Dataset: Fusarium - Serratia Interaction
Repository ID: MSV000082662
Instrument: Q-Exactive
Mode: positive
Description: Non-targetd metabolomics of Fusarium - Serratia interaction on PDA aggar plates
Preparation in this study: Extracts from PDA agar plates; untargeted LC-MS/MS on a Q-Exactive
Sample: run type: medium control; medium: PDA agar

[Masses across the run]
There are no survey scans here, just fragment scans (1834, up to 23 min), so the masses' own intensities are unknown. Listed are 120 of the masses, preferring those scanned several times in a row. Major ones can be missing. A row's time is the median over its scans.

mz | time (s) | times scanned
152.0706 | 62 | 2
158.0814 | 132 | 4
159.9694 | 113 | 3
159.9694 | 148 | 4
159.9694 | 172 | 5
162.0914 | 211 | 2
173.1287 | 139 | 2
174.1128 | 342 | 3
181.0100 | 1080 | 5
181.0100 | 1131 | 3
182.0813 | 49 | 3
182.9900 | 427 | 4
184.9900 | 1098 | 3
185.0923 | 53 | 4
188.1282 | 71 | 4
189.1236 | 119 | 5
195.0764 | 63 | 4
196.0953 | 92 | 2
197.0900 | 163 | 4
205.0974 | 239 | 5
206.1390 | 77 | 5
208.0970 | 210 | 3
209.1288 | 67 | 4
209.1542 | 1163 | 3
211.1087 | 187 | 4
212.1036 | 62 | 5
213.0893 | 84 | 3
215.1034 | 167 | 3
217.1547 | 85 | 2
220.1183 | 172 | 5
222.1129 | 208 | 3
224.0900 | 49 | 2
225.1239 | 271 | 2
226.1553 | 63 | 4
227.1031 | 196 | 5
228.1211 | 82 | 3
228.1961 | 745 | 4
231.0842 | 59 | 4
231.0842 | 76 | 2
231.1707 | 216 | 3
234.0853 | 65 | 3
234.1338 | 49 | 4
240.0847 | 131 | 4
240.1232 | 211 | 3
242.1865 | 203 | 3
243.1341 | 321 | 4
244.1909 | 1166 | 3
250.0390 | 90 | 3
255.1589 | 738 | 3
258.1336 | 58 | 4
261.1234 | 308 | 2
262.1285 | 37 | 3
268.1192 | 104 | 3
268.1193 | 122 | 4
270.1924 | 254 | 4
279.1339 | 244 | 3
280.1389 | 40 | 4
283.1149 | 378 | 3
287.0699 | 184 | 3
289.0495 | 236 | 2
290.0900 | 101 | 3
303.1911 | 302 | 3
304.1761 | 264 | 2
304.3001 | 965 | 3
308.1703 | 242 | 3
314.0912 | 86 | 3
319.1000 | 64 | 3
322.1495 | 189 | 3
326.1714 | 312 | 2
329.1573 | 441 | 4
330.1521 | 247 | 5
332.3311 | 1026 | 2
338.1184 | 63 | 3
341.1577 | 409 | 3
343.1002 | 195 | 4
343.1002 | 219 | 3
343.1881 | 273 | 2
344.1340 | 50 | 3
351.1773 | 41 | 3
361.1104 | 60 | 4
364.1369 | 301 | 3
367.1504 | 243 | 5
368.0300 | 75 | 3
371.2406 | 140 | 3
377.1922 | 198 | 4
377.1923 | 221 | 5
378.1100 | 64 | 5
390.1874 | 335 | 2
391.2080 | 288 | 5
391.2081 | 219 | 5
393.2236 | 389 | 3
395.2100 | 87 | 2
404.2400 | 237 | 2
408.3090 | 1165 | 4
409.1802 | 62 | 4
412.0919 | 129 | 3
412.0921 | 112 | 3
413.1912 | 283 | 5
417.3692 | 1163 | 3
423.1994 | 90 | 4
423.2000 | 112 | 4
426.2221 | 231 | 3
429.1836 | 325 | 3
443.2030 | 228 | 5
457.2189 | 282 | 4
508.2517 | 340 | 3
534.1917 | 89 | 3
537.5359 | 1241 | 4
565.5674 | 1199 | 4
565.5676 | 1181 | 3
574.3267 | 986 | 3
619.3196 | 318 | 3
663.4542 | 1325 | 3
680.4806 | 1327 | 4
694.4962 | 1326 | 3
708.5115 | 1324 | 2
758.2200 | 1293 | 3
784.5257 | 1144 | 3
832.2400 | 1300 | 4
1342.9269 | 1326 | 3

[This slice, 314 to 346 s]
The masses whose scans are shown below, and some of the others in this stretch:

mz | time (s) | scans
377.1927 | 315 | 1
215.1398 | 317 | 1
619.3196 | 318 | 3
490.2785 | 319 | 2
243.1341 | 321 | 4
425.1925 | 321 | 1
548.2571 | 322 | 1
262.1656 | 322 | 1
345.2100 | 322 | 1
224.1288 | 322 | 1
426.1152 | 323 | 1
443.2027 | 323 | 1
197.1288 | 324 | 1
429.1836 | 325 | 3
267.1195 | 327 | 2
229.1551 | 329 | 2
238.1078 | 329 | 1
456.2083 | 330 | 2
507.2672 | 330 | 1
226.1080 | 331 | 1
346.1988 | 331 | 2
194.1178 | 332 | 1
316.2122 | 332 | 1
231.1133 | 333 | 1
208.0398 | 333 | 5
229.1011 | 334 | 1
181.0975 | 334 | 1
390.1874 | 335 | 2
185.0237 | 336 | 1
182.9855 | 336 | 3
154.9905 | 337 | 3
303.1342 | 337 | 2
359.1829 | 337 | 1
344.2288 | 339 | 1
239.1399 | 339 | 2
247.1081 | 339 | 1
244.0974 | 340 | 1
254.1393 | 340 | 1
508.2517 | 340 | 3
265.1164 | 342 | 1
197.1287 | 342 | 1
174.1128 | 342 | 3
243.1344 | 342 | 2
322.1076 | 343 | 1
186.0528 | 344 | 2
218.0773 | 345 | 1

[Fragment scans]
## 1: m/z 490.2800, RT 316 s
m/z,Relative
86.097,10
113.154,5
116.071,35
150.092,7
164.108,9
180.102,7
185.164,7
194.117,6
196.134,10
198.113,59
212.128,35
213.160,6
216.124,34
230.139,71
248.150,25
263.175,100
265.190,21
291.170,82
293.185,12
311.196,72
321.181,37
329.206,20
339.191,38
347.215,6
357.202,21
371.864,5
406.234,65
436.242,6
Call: Small ions: 164.108 C10H14NO+, 150.092 C9H12NO+, 116.071 C5H10NO2+, 86.097 C5H12N+.

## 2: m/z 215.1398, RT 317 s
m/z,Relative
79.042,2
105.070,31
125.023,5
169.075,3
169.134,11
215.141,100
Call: Losses from the precursor: CH2O2 to 169.134. Small ions: 169.134 C9H17N2O+, 105.070 C8H9+. Tentative formulas, best first: C10H19N2O3+, score 0.38.

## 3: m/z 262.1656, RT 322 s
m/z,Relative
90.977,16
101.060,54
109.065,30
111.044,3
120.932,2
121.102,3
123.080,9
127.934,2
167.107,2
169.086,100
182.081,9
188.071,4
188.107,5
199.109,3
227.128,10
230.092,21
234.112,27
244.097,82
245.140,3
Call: Likely formula C12H20O5 ([M+NH4]+, ion C12H24NO5+). This scan alone may not settle the call.

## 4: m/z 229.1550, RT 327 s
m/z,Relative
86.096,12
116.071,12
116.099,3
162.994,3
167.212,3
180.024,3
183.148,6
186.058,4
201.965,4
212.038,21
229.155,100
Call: Losses from the precursor: CH2O2 to 183.148. Fragments: 183.148 C10H19N2O+, 116.071 C5H10NO2+, 86.096 C5H12N+. Best ion formula, uncertain: C11H21N2O3+.

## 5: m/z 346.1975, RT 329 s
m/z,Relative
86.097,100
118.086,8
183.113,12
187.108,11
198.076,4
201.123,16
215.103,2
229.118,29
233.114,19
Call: [M+H]+ of C15H27N3O6; a weak lead is Leu-Asp-Val, CC(C)CC(N)C(=O)NC(CC(=O)O)C(=O)NC(C(=O)O)C(C)C or something close to it.
Ranked candidates for C15H27N3O6 [M+H]+:
Leu-Asp-Val, CC(C)CC(N)C(=O)NC(CC(=O)O)C(=O)NC(C(=O)O)C(C)C, p=0.22
Ile-Asp-Val, CCC(C)C(N)C(=O)NC(CC(=O)O)C(=O)NC(C(=O)O)C(C)C, p=0.04
something else, p=0.74

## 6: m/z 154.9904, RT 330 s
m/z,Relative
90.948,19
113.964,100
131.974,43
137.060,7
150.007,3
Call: Reads as inorganic or metal-containing ion.

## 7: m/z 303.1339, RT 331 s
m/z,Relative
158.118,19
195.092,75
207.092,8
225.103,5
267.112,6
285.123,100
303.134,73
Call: Losses from the precursor: H2O to 285.123. Fragment formulas: 285.123 C16H17N2O3+, 267.112 C16H15N2O2+, 225.103 C14H13N2O+, 207.092 C14H11N2+, 195.092 C13H11N2+. Tentatively Aspergillspin B, OCC(O)C(O)CC(O)c1nccc2c1[nH]c1ccccc12 (C16H18N2O4, [M+H]+).
Ranked candidates for C16H18N2O4 [M+H]+:
Aspergillspin B, OCC(O)C(O)CC(O)c1nccc2c1[nH]c1ccccc12, p=0.54
something else, p=0.46

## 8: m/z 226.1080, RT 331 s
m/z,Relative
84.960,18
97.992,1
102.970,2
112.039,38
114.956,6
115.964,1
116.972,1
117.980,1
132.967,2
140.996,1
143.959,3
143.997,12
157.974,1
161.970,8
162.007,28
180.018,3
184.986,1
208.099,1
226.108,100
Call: Best ion formula, uncertain: C11H16NO4+. Another ion of the same compound would help confirm this.

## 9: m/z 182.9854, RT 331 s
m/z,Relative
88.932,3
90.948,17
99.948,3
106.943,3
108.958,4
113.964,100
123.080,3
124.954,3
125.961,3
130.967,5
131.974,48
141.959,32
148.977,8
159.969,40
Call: Reads as inorganic or metal-containing ion.

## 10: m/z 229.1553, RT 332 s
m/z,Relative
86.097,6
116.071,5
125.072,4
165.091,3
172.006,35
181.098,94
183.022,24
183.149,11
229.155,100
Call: Losses from the precursor: CH2O2 to 183.149. Likely formula C11H20N2O3 ([M+H]+, ion C11H21N2O3+).

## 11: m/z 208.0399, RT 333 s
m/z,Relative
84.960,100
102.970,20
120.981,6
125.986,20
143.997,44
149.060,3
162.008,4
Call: Probably not a sample metabolite as such: calcium adduct ion, CaC7H10N3O2+.

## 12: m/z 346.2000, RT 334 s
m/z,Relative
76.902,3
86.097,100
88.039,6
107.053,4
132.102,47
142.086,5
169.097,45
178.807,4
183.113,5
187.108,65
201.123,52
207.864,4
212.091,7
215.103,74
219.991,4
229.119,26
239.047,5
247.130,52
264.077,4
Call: Small ions: 169.097 C8H13N2O2+, 142.086 C7H12NO2+, 132.102 C6H14NO2+, 88.039 C3H6NO2+, 86.097 C5H12N+.

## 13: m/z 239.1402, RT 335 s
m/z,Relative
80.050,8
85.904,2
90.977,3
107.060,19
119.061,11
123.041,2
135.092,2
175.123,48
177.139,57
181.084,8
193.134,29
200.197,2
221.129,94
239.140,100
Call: Losses from the precursor: H2O to 221.129, CH2O2 to 193.134, CH2O2 + H2O to 175.123. Likely formula C12H18N2O3 ([M+H]+, ion C12H19N2O3+).

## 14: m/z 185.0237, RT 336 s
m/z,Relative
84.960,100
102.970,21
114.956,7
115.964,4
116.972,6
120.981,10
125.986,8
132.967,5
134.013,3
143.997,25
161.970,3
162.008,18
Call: Probably not a sample metabolite as such: calcium adduct ion, CaC5H9N2O3+.

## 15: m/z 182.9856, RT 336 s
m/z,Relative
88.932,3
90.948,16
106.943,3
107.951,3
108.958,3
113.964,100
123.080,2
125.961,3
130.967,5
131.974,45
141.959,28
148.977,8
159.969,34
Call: Reads as inorganic or metal-containing ion.

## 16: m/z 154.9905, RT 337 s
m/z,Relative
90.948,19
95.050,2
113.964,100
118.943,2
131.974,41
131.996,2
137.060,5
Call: Probably not a sample metabolite as such: iron adduct ion, FeC4H7N2O+.

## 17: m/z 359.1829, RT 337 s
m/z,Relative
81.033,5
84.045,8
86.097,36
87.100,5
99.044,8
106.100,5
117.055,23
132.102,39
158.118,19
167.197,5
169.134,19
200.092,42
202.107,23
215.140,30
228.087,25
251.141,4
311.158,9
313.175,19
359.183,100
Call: Small ions: 169.134 C9H17N2O+, 158.118 C8H16NO2+, 132.102 C6H14NO2+, 117.055 C5H9O3+, 86.097 C5H12N+. Tentative formulas, best first: C16H27N2O7+, score 0.32.

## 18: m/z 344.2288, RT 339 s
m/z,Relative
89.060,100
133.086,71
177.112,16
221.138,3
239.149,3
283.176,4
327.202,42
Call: [M+NH4]+ of C14H30O8: heptaethylene glycol, OCCOCCOCCOCCOCCOCCOCCO.
Ranked candidates for C14H30O8 [M+NH4]+:
heptaethylene glycol, OCCOCCOCCOCCOCCOCCOCCO, p=0.96
something else, p=0.04

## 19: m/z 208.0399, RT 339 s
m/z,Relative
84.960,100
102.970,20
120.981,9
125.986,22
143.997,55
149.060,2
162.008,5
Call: Probably not a sample metabolite as such: calcium adduct ion, CaC7H10N3O2+.

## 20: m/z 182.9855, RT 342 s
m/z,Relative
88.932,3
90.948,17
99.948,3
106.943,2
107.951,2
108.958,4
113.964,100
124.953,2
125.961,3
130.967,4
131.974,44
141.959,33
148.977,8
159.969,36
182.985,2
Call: Reads as inorganic or metal-containing ion.

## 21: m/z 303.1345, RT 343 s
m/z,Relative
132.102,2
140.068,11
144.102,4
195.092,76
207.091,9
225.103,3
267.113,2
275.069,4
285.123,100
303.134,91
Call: Losses from the precursor: H2O to 285.123. Tentatively Aspergillspin B, OCC(O)C(O)CC(O)c1nccc2c1[nH]c1ccccc12 (C16H18N2O4, [M+H]+).
Ranked candidates for C16H18N2O4 [M+H]+:
Aspergillspin B, OCC(O)C(O)CC(O)c1nccc2c1[nH]c1ccccc12, p=0.54
something else, p=0.46

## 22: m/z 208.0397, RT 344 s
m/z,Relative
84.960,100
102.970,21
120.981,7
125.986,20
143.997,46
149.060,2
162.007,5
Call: Probably not a sample metabolite as such: calcium adduct ion, CaC7H10N3O2+.

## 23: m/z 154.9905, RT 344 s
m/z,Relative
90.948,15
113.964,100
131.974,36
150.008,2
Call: Probably not a sample metabolite as such: iron adduct ion, FeC4H7N2O+.

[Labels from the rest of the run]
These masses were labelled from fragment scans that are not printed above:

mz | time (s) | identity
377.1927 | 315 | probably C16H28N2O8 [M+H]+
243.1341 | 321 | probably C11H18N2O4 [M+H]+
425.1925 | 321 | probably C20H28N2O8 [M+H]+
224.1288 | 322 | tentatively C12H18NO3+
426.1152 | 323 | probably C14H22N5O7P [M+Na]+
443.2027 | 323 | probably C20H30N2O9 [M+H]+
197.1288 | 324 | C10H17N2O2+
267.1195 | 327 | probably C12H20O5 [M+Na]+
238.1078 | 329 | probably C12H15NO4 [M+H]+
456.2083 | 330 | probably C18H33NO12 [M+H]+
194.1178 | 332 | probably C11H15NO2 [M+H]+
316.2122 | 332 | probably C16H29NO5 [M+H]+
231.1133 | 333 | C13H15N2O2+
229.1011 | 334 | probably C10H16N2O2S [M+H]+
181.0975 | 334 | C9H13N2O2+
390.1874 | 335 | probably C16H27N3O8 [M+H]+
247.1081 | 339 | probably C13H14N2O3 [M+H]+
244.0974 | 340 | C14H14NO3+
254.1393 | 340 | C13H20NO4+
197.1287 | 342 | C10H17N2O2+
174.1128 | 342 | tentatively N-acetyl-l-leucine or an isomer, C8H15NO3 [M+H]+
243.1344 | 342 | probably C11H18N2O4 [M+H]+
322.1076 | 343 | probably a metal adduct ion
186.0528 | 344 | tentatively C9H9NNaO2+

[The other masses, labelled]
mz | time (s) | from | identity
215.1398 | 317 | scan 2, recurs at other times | no label (perhaps background, or a peak's tail)
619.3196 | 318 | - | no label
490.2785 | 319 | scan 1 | no label
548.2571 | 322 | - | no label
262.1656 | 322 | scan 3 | probably C12H20O5 [M+NH4]+
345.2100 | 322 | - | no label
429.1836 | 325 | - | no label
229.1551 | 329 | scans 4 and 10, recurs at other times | probably C11H20N2O3 [M+H]+ (perhaps background, or a peak's tail)
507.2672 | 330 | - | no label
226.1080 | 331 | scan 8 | tentatively C11H16NO4+
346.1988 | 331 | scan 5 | tentatively Leu-Asp-Val or an isomer, C15H27N3O6 [M+H]+
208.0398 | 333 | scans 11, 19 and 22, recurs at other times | probably a calcium adduct ion (perhaps background, or a peak's tail)
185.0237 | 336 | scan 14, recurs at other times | probably a calcium adduct ion (perhaps background, or a peak's tail)
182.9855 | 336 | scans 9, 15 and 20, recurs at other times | probably an inorganic or metal-containing ion (perhaps background, or a peak's tail)
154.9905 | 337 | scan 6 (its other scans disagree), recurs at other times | probably an inorganic or metal-containing ion (perhaps background, or a peak's tail)
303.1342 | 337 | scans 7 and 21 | tentatively Aspergillspin B, C16H18N2O4 [M+H]+
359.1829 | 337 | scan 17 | no label
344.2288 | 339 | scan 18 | heptaethylene glycol, C14H30O8 [M+NH4]+, usually a lab contaminant
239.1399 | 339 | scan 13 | probably C12H18N2O3 [M+H]+
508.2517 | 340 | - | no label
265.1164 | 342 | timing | probably [M+Na]+ of the molecule that gives 243.1344 (C11H18N2O4)
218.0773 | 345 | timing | probably [M+2Na-H]+ of the molecule that gives 174.1128 (tentatively N-acetyl-l-leucine or an isomer)

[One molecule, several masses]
- At 342 s, 2 masses probably come from one molecule, tentatively N-acetyl-l-leucine or an isomer (C8H15NO3): 174.1128 [M+H]+ and 218.0773 [M+2Na-H]+.
- At 342 s, 2 masses probably come from one molecule, C11H18N2O4: 243.1344 [M+H]+ and 265.1164 [M+Na]+.